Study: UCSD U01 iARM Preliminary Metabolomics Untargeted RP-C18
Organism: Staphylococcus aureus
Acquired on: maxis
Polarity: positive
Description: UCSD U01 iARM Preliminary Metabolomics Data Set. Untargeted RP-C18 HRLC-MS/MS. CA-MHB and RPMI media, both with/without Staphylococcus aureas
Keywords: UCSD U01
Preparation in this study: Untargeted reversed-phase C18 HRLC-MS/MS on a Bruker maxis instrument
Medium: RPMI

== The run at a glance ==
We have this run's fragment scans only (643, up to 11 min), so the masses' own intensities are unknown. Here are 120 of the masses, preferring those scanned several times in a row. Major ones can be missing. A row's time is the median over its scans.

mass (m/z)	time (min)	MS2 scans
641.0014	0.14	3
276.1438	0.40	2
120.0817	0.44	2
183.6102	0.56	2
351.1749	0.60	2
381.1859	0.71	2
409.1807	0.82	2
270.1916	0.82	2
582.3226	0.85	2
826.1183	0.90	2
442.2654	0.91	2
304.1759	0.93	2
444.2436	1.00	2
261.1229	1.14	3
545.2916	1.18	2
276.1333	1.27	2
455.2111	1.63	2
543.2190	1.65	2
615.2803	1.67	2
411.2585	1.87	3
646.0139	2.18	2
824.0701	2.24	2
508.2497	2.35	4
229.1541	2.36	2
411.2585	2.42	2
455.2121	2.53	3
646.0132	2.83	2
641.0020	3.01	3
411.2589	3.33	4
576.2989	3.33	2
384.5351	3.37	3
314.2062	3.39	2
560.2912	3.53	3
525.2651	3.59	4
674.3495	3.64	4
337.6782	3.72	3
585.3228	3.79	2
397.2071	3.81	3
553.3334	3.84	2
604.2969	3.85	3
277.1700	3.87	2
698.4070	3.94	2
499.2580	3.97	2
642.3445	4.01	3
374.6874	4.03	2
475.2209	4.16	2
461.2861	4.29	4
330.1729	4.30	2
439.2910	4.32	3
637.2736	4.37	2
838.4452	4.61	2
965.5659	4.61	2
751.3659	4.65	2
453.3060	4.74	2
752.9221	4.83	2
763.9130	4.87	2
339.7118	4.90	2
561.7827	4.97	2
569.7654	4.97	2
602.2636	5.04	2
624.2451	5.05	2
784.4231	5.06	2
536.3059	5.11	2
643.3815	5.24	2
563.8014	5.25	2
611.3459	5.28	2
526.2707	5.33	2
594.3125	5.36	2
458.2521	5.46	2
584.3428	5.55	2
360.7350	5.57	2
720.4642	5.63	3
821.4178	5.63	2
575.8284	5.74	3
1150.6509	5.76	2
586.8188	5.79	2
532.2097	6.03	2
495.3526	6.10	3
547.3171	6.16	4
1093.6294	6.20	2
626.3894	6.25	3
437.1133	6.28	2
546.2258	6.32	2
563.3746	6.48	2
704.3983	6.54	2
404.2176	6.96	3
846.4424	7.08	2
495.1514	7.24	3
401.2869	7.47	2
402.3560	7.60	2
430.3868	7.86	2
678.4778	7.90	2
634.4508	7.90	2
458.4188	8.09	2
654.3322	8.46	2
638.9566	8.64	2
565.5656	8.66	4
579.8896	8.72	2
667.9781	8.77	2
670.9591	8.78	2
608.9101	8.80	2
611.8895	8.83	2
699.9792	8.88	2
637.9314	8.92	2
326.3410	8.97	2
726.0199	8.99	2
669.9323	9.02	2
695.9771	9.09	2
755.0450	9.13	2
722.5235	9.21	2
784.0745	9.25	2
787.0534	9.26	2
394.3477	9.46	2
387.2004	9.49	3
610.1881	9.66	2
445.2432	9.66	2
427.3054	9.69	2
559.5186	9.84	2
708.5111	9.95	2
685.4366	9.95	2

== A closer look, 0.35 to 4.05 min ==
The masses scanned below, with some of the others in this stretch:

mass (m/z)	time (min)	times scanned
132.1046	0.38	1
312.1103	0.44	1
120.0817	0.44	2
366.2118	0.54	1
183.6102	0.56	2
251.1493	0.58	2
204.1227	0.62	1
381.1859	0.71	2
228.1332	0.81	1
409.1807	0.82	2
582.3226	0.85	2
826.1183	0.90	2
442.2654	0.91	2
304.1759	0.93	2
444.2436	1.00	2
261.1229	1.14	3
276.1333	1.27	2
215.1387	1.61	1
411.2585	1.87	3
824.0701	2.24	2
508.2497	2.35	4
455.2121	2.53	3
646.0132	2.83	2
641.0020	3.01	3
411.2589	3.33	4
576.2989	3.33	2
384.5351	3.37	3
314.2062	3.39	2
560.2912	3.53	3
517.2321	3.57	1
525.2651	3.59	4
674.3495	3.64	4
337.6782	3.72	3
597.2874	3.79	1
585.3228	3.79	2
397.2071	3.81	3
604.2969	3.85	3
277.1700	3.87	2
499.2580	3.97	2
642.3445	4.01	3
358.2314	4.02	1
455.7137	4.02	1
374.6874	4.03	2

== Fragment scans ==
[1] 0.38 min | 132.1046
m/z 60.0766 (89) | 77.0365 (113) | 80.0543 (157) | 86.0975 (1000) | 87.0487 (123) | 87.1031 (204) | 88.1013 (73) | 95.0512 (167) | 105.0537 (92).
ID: Low-mass fragments fit 86.0975 C5H12N+. Possible markers: 86.0975 (leucine or isoleucine immonium).

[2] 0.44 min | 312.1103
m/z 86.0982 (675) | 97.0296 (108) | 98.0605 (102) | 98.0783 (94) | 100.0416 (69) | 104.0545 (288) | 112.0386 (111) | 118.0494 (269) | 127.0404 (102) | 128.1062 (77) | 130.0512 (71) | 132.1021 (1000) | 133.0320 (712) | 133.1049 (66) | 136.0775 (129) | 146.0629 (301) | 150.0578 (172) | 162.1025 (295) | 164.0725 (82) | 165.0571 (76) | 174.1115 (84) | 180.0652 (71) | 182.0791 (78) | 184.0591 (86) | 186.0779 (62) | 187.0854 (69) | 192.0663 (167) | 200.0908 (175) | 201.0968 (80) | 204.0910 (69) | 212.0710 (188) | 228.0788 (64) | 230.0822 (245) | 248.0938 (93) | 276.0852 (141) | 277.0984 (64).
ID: Neutral losses: C6H10O5 to 150.0578, C6H8O6 to 136.0775. Low-mass fragments fit 118.0494 C4H8NO3+, 86.0982 C5H12N+. Possible markers: 86.0982 (leucine or isoleucine immonium).

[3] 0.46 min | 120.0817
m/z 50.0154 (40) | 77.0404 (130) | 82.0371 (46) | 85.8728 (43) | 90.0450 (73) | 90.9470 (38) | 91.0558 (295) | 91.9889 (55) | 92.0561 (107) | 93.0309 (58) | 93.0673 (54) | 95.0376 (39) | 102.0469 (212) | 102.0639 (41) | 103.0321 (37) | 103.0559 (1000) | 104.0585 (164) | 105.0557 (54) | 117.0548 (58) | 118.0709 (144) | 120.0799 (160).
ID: Composition C8H10N+; not identified further. This scan alone may not settle the call. (p = 0.98).
Annotated peaks: m/z 77.0404 C6H5+; m/z 91.0558 C7H7+; m/z 103.0559 C8H7+; m/z 120.0799 C8H10N+ precursor

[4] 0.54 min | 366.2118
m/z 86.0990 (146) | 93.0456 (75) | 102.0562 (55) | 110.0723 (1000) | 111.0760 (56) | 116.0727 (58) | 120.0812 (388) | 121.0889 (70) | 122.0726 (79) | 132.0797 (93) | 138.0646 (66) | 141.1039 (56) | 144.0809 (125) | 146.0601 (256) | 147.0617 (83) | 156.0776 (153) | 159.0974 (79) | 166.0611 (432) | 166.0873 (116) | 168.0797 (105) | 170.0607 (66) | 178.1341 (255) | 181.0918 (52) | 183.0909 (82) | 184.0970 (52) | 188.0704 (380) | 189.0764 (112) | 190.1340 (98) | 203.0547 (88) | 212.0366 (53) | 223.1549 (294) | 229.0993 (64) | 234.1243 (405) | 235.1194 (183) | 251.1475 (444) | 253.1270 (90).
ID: Tentatively CC(C)CC(N)C(=O)NC(Cc1cnc[nH]1)C(=O)N1CCCC1C(=O)O or a related isomer (C17H27N5O4, [M+H]+). (p = 0.51).
Annotated peaks: m/z 93.0456 C5H5N2+; m/z 102.0562 C4H8NO2+; m/z 110.0723 C5H8N3+; m/z 116.0727 C5H10NO2+; m/z 120.0812 C8H10N+; m/z 122.0726 C6H8N3+; m/z 132.0797 C9H10N+; m/z 141.1039 C7H13N2O+; m/z 144.0809 C10H10N+; m/z 146.0601 C9H8NO+; m/z 156.0776 C6H10N3O2+; m/z 166.0611 C7H8N3O2+; m/z 166.0873 C9H12NO2+; m/z 168.0797 C12H10N+; m/z 170.0607 C11H8NO+; m/z 178.1341 C10H16N3+; m/z 181.0918 C4H13N4O4+; m/z 183.0909 C12H11N2+; m/z 184.0970 C9H14NO3+; m/z 188.0704 C11H10NO2+; m/z 190.1340 C11H16N3+; m/z 223.1549 C11H19N4O+; m/z 234.1243 C12H16N3O2+; m/z 235.1194 C11H15N4O2+
Structure candidates for C17H27N5O4 [M+H]+, most likely first: CC(C)CC(N)C(=O)NC(Cc1cnc[nH]1)C(=O)N1CCCC1C(=O)O, p=0.19; CCC(C)C(N)C(=O)NC(Cc1cnc[nH]1)C(=O)N1CCCC1C(=O)O, p=0.12; none of these, p=0.69

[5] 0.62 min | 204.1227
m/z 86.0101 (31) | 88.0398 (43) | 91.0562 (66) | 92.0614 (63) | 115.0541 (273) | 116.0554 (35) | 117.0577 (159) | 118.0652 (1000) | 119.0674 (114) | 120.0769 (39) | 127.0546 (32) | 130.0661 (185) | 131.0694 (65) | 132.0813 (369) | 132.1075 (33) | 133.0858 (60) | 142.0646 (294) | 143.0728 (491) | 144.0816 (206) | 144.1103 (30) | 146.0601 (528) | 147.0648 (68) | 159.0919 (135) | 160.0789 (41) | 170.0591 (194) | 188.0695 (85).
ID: Best ion formula, uncertain: C9H18NO4+. The call may need more than this one scan. (p = 0.54).
Annotated peaks: m/z 91.0562 C7H7+; m/z 115.0541 C9H7+

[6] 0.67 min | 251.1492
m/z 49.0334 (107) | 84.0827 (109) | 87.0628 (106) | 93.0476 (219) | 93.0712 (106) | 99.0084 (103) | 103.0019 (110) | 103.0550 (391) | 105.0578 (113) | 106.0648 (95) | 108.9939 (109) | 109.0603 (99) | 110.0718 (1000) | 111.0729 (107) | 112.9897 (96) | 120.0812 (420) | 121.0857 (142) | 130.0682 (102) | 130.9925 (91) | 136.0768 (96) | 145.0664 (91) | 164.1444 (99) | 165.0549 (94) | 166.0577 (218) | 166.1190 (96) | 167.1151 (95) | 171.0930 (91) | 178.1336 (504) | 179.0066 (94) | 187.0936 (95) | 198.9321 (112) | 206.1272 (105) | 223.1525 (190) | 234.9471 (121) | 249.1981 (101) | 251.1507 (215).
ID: Ion C12H19N4O2+, likely [M+H]+ of C12H18N4O2; structure open. This scan alone may not settle the call. (p = 0.78).
Annotated peaks: m/z 84.0827 C5H10N+; m/z 93.0712 C7H9+; m/z 103.0550 C8H7+; m/z 106.0648 C7H8N+; m/z 110.0718 C5H8N3+; m/z 120.0812 C8H10N+; m/z 136.0768 C8H10NO+; m/z 145.0664 C10H9O+; m/z 164.1444 C11H18N+; m/z 171.0930 C11H11N2+; m/z 178.1336 C10H16N3+; m/z 206.1272 C11H16N3O+; m/z 251.1507 C12H19N4O2+ precursor
Structure candidates for C12H18N4O2 [M+H]+, most likely first: Cyclo(histidyl-leucyl), CC(C)CC1NC(=O)C(Cc2cnc[nH]2)NC1=O, p=0.31; none of these, p=0.69

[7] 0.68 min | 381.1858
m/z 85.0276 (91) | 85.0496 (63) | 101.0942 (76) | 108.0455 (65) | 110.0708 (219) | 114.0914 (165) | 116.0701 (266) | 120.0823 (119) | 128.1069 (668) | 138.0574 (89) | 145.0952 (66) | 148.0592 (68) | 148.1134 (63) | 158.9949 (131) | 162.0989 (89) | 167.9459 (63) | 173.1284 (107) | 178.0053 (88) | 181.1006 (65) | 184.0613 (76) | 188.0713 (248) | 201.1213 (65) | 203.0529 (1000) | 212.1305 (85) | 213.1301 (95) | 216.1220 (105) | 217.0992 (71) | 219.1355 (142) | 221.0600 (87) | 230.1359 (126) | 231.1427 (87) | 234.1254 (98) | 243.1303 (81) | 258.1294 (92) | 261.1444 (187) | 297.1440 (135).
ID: Best ion formula, uncertain: C15H29N2O9+. The call may need more than this one scan. (p = 0.55).
Annotated peaks: m/z 85.0276 C4H5O2+; m/z 108.0455 C6H6NO+; m/z 114.0914 C6H12NO+; m/z 116.0701 C5H10NO2+; m/z 120.0823 C8H10N+; m/z 128.1069 C7H14NO+; m/z 148.0592 C5H10NO4+; m/z 148.1134 C10H14N+; m/z 158.9949 C5H3O6+; m/z 173.1284 C8H17N2O2+; m/z 181.1006 C14H13+; m/z 184.0613 C8H10NO4+; m/z 188.0713 C11H10NO2+; m/z 203.0529 C3H11N2O8+; m/z 212.1305 C11H18NO3+; m/z 216.1220 C10H18NO4+; m/z 217.0992 C12H13N2O2+; m/z 219.1355 C9H19N2O4+; m/z 261.1444 C11H21N2O5+; m/z 297.1440 C14H21N2O5+

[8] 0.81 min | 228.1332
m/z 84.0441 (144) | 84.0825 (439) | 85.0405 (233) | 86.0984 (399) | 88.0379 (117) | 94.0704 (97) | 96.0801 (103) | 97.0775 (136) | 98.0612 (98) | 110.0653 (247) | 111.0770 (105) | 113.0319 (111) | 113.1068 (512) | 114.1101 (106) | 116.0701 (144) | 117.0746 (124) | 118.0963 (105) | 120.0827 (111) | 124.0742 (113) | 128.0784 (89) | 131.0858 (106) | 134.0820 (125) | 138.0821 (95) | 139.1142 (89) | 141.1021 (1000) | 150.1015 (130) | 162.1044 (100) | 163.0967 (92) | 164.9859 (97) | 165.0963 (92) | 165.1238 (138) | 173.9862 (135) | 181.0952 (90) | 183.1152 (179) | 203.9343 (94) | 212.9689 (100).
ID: Ion C10H18N3O3+, likely [M+H]+ of C10H17N3O3; structure open. (p = 0.91). Likely class: Carboxylic acids and derivatives. This scan alone may not settle the call.
Annotated peaks: m/z 84.0441 C4H6NO+; m/z 84.0825 C5H10N+; m/z 85.0405 C3H5N2O+; m/z 86.0984 C5H12N+; m/z 88.0379 C3H6NO2+; m/z 96.0801 C6H10N+; m/z 97.0775 C5H9N2+; m/z 98.0612 C5H8NO+; m/z 113.1068 C6H13N2+; m/z 116.0701 C5H10NO2+; m/z 118.0963 C4H12N3O+; m/z 120.0827 C8H10N+; m/z 134.0820 C5H12NO3+; m/z 141.1021 C7H13N2O+; m/z 150.1015 C8H12N3+; m/z 162.1044 C9H12N3+; m/z 183.1152 C9H15N2O2+
Structure candidates for C10H17N3O3 [M+H]+, most likely first: CC(C)CC1NC(=O)C(CC(N)=O)NC1=O, p=0.12; Cordycedipeptide A, CCC(C)C1NC(=O)C(CC(N)=O)NC1=O, p=0.12; none of these, p=0.76

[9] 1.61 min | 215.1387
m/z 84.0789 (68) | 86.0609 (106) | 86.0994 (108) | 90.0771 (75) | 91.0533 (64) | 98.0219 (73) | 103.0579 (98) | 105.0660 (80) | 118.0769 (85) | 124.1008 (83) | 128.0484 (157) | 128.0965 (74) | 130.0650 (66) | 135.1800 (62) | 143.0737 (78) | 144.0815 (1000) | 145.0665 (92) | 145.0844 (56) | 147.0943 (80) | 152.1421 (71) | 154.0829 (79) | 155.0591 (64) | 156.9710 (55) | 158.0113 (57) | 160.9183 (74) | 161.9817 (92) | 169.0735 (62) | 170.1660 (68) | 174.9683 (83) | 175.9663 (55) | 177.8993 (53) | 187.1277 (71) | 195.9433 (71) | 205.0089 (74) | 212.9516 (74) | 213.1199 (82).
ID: Tentative formulas, best first: C10H19N2O3+, score 0.14. Low-mass fragments fit 86.0609 C4H8NO+.

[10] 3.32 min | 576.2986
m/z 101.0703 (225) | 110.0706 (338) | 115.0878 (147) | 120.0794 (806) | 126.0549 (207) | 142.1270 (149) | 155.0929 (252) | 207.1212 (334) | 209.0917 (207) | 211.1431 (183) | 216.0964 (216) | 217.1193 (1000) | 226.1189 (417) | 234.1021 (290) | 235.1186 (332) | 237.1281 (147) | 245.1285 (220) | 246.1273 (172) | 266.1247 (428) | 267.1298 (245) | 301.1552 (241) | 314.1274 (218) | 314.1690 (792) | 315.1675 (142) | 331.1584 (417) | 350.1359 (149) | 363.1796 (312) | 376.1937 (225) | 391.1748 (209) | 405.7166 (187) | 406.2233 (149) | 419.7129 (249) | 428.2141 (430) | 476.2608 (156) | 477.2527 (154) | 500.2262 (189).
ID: Low-mass fragments fit 115.0878 C5H11N2O+, 101.0703 C4H9N2O+.

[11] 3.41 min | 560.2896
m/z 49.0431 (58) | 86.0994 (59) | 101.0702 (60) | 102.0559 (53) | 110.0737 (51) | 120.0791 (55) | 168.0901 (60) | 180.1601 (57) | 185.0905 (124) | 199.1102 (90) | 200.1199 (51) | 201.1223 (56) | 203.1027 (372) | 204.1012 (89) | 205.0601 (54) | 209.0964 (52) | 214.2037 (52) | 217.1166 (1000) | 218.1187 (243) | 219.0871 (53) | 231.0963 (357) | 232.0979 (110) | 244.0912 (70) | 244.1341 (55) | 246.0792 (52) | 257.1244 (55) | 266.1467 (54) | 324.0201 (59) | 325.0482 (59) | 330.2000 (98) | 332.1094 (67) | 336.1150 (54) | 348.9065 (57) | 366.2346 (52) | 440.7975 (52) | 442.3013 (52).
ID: Ion C24H42N5O10+, likely [M+H]+ of C24H41N5O10; structure open. (p = 0.91). Likely class: Polypeptides. This scan alone may not settle the call.
Annotated peaks: m/z 101.0702 C4H9N2O+; m/z 102.0559 C4H8NO2+; m/z 200.1199 C12H14N3+; m/z 203.1027 C8H15N2O4+; m/z 209.0964 C15H13O+; m/z 214.2037 C10H24N5+; m/z 244.1341 C15H18NO2+; m/z 266.1467 C8H20N5O5+; m/z 336.1150 C10H18N5O8+; m/z 366.2346 C14H32N5O6+
Structure candidates for C24H41N5O10 [M+H]+, most likely first: CCC(C)C(NC(=O)C(CCC(=O)O)NC(=O)C(N)C(C)O)C(=O)N1CCCC1C(=O)NC(C(=O)O)C(C)O (in silico), p=0.11; CC(C)CC(NC(=O)C(CCC(=O)O)NC(=O)C(N)C(C)O)C(=O)N1CCCC1C(=O)NC(C(=O)O)C(C)O (in silico), p=0.07; none of these, p=0.82

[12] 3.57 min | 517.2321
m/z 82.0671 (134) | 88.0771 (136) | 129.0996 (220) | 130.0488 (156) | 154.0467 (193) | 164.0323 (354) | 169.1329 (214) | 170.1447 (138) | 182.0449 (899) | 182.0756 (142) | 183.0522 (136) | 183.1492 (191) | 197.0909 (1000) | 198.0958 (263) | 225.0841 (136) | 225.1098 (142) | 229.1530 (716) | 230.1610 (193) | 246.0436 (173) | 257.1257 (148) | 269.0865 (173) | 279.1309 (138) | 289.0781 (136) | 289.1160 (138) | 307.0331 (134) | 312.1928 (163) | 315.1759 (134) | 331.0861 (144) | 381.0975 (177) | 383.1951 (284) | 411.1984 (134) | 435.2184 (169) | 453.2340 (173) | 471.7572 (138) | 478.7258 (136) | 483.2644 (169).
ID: Low-mass fragments fit 88.0771 C4H10NO+, 82.0671 C5H8N+.

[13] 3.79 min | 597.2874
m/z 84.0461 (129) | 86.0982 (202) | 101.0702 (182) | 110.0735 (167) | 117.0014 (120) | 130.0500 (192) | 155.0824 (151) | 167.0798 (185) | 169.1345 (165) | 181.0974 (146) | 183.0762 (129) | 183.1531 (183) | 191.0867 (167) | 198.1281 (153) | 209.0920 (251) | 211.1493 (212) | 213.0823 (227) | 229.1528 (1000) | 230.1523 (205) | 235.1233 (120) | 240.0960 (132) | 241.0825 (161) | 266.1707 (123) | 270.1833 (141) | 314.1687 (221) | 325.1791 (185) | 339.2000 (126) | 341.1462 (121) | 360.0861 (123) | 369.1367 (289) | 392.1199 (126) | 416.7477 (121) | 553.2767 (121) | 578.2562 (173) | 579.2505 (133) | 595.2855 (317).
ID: Ion C26H41N6O10+, likely [M+H]+ of C26H40N6O10; structure open. This scan alone may not settle the call. (p = 0.89).
Annotated peaks: m/z 84.0461 C4H6NO+; m/z 86.0982 C5H12N+; m/z 101.0702 C4H9N2O+; m/z 130.0500 C5H8NO3+; m/z 155.0824 C7H11N2O2+; m/z 169.1345 C9H17N2O+; m/z 181.0974 C9H13N2O2+; m/z 183.0762 C8H11N2O3+; m/z 191.0867 C15H11+; m/z 198.1281 C14H16N+; m/z 209.0920 C10H13N2O3+; m/z 211.1493 C16H19+; m/z 213.0823 C4H13N4O6+; m/z 229.1528 C11H21N2O3+; m/z 235.1233 C16H15N2+; m/z 266.1707 C10H24N3O5+; m/z 369.1367 C10H21N6O9+; m/z 392.1199 C16H18N5O7+

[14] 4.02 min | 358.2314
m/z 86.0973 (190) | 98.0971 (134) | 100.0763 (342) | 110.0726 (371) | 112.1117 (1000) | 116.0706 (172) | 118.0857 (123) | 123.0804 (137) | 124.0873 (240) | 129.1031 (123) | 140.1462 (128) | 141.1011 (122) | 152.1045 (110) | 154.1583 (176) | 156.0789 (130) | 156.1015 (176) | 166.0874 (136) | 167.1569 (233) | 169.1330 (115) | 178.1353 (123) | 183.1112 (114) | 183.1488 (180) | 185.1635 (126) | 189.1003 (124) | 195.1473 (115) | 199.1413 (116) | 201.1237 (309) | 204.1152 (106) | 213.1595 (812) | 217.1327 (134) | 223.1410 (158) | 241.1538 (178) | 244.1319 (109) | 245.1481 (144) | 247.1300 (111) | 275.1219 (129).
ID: Low-mass fragments fit 154.1583 C10H20N+, 118.0857 C5H12NO2+, 116.0706 C5H10NO2+, 112.1117 C7H14N+, 98.0971 C6H12N+, 86.0973 C5H12N+. Possible markers: 86.0973 (leucine or isoleucine immonium).

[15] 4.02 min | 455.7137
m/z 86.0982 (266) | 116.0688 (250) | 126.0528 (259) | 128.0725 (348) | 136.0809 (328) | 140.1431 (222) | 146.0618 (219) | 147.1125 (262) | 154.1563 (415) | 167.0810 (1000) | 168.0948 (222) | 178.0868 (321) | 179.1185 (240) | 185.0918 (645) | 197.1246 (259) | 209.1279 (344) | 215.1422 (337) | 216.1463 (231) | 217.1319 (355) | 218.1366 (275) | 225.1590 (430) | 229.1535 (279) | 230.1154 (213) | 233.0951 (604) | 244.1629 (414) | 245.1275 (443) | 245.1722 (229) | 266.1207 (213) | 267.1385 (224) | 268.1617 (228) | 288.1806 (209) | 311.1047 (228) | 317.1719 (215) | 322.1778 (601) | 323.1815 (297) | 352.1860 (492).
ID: Low-mass fragments fit 140.1431 C9H18N+, 86.0982 C5H12N+. Possible markers: 86.0982 (leucine or isoleucine immonium).

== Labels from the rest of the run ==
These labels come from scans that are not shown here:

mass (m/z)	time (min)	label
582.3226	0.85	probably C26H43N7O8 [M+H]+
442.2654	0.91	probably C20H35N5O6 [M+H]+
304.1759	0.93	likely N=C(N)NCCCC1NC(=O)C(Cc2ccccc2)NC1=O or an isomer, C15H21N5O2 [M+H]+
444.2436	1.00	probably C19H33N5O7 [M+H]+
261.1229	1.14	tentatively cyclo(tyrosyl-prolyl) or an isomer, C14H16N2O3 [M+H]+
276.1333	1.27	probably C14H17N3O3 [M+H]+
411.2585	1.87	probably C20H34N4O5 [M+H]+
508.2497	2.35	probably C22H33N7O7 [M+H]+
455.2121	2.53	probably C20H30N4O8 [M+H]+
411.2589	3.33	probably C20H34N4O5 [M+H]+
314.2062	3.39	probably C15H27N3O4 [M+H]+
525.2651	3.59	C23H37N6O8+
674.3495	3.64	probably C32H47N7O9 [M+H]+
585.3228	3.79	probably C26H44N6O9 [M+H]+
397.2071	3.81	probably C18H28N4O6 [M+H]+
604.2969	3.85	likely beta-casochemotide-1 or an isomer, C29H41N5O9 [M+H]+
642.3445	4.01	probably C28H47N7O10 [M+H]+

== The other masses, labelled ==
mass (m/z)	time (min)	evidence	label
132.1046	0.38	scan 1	unassigned
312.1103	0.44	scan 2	unassigned
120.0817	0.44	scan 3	probably C8H10N+
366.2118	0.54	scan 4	tentatively CC(C)CC(N)C(=O)NC(Cc1cnc[nH]1)C(=O)N1CCCC1C(=O)O or an isomer, C17H27N5O4 [M+H]+
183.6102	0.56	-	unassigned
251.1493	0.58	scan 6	probably C12H18N4O2 [M+H]+
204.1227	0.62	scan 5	tentatively C9H18NO4+
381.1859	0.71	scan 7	tentatively C15H29N2O9+
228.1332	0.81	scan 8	probably C10H17N3O3 [M+H]+
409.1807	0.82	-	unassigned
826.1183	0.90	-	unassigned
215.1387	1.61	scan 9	unassigned
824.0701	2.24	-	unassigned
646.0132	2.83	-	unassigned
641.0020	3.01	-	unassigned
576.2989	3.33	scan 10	unassigned
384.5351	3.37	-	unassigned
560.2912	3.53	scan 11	probably C24H41N5O10 [M+H]+
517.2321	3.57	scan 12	unassigned
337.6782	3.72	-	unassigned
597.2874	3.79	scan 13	probably C26H40N6O10 [M+H]+
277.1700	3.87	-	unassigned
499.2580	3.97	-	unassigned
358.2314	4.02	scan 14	unassigned
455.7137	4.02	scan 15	unassigned
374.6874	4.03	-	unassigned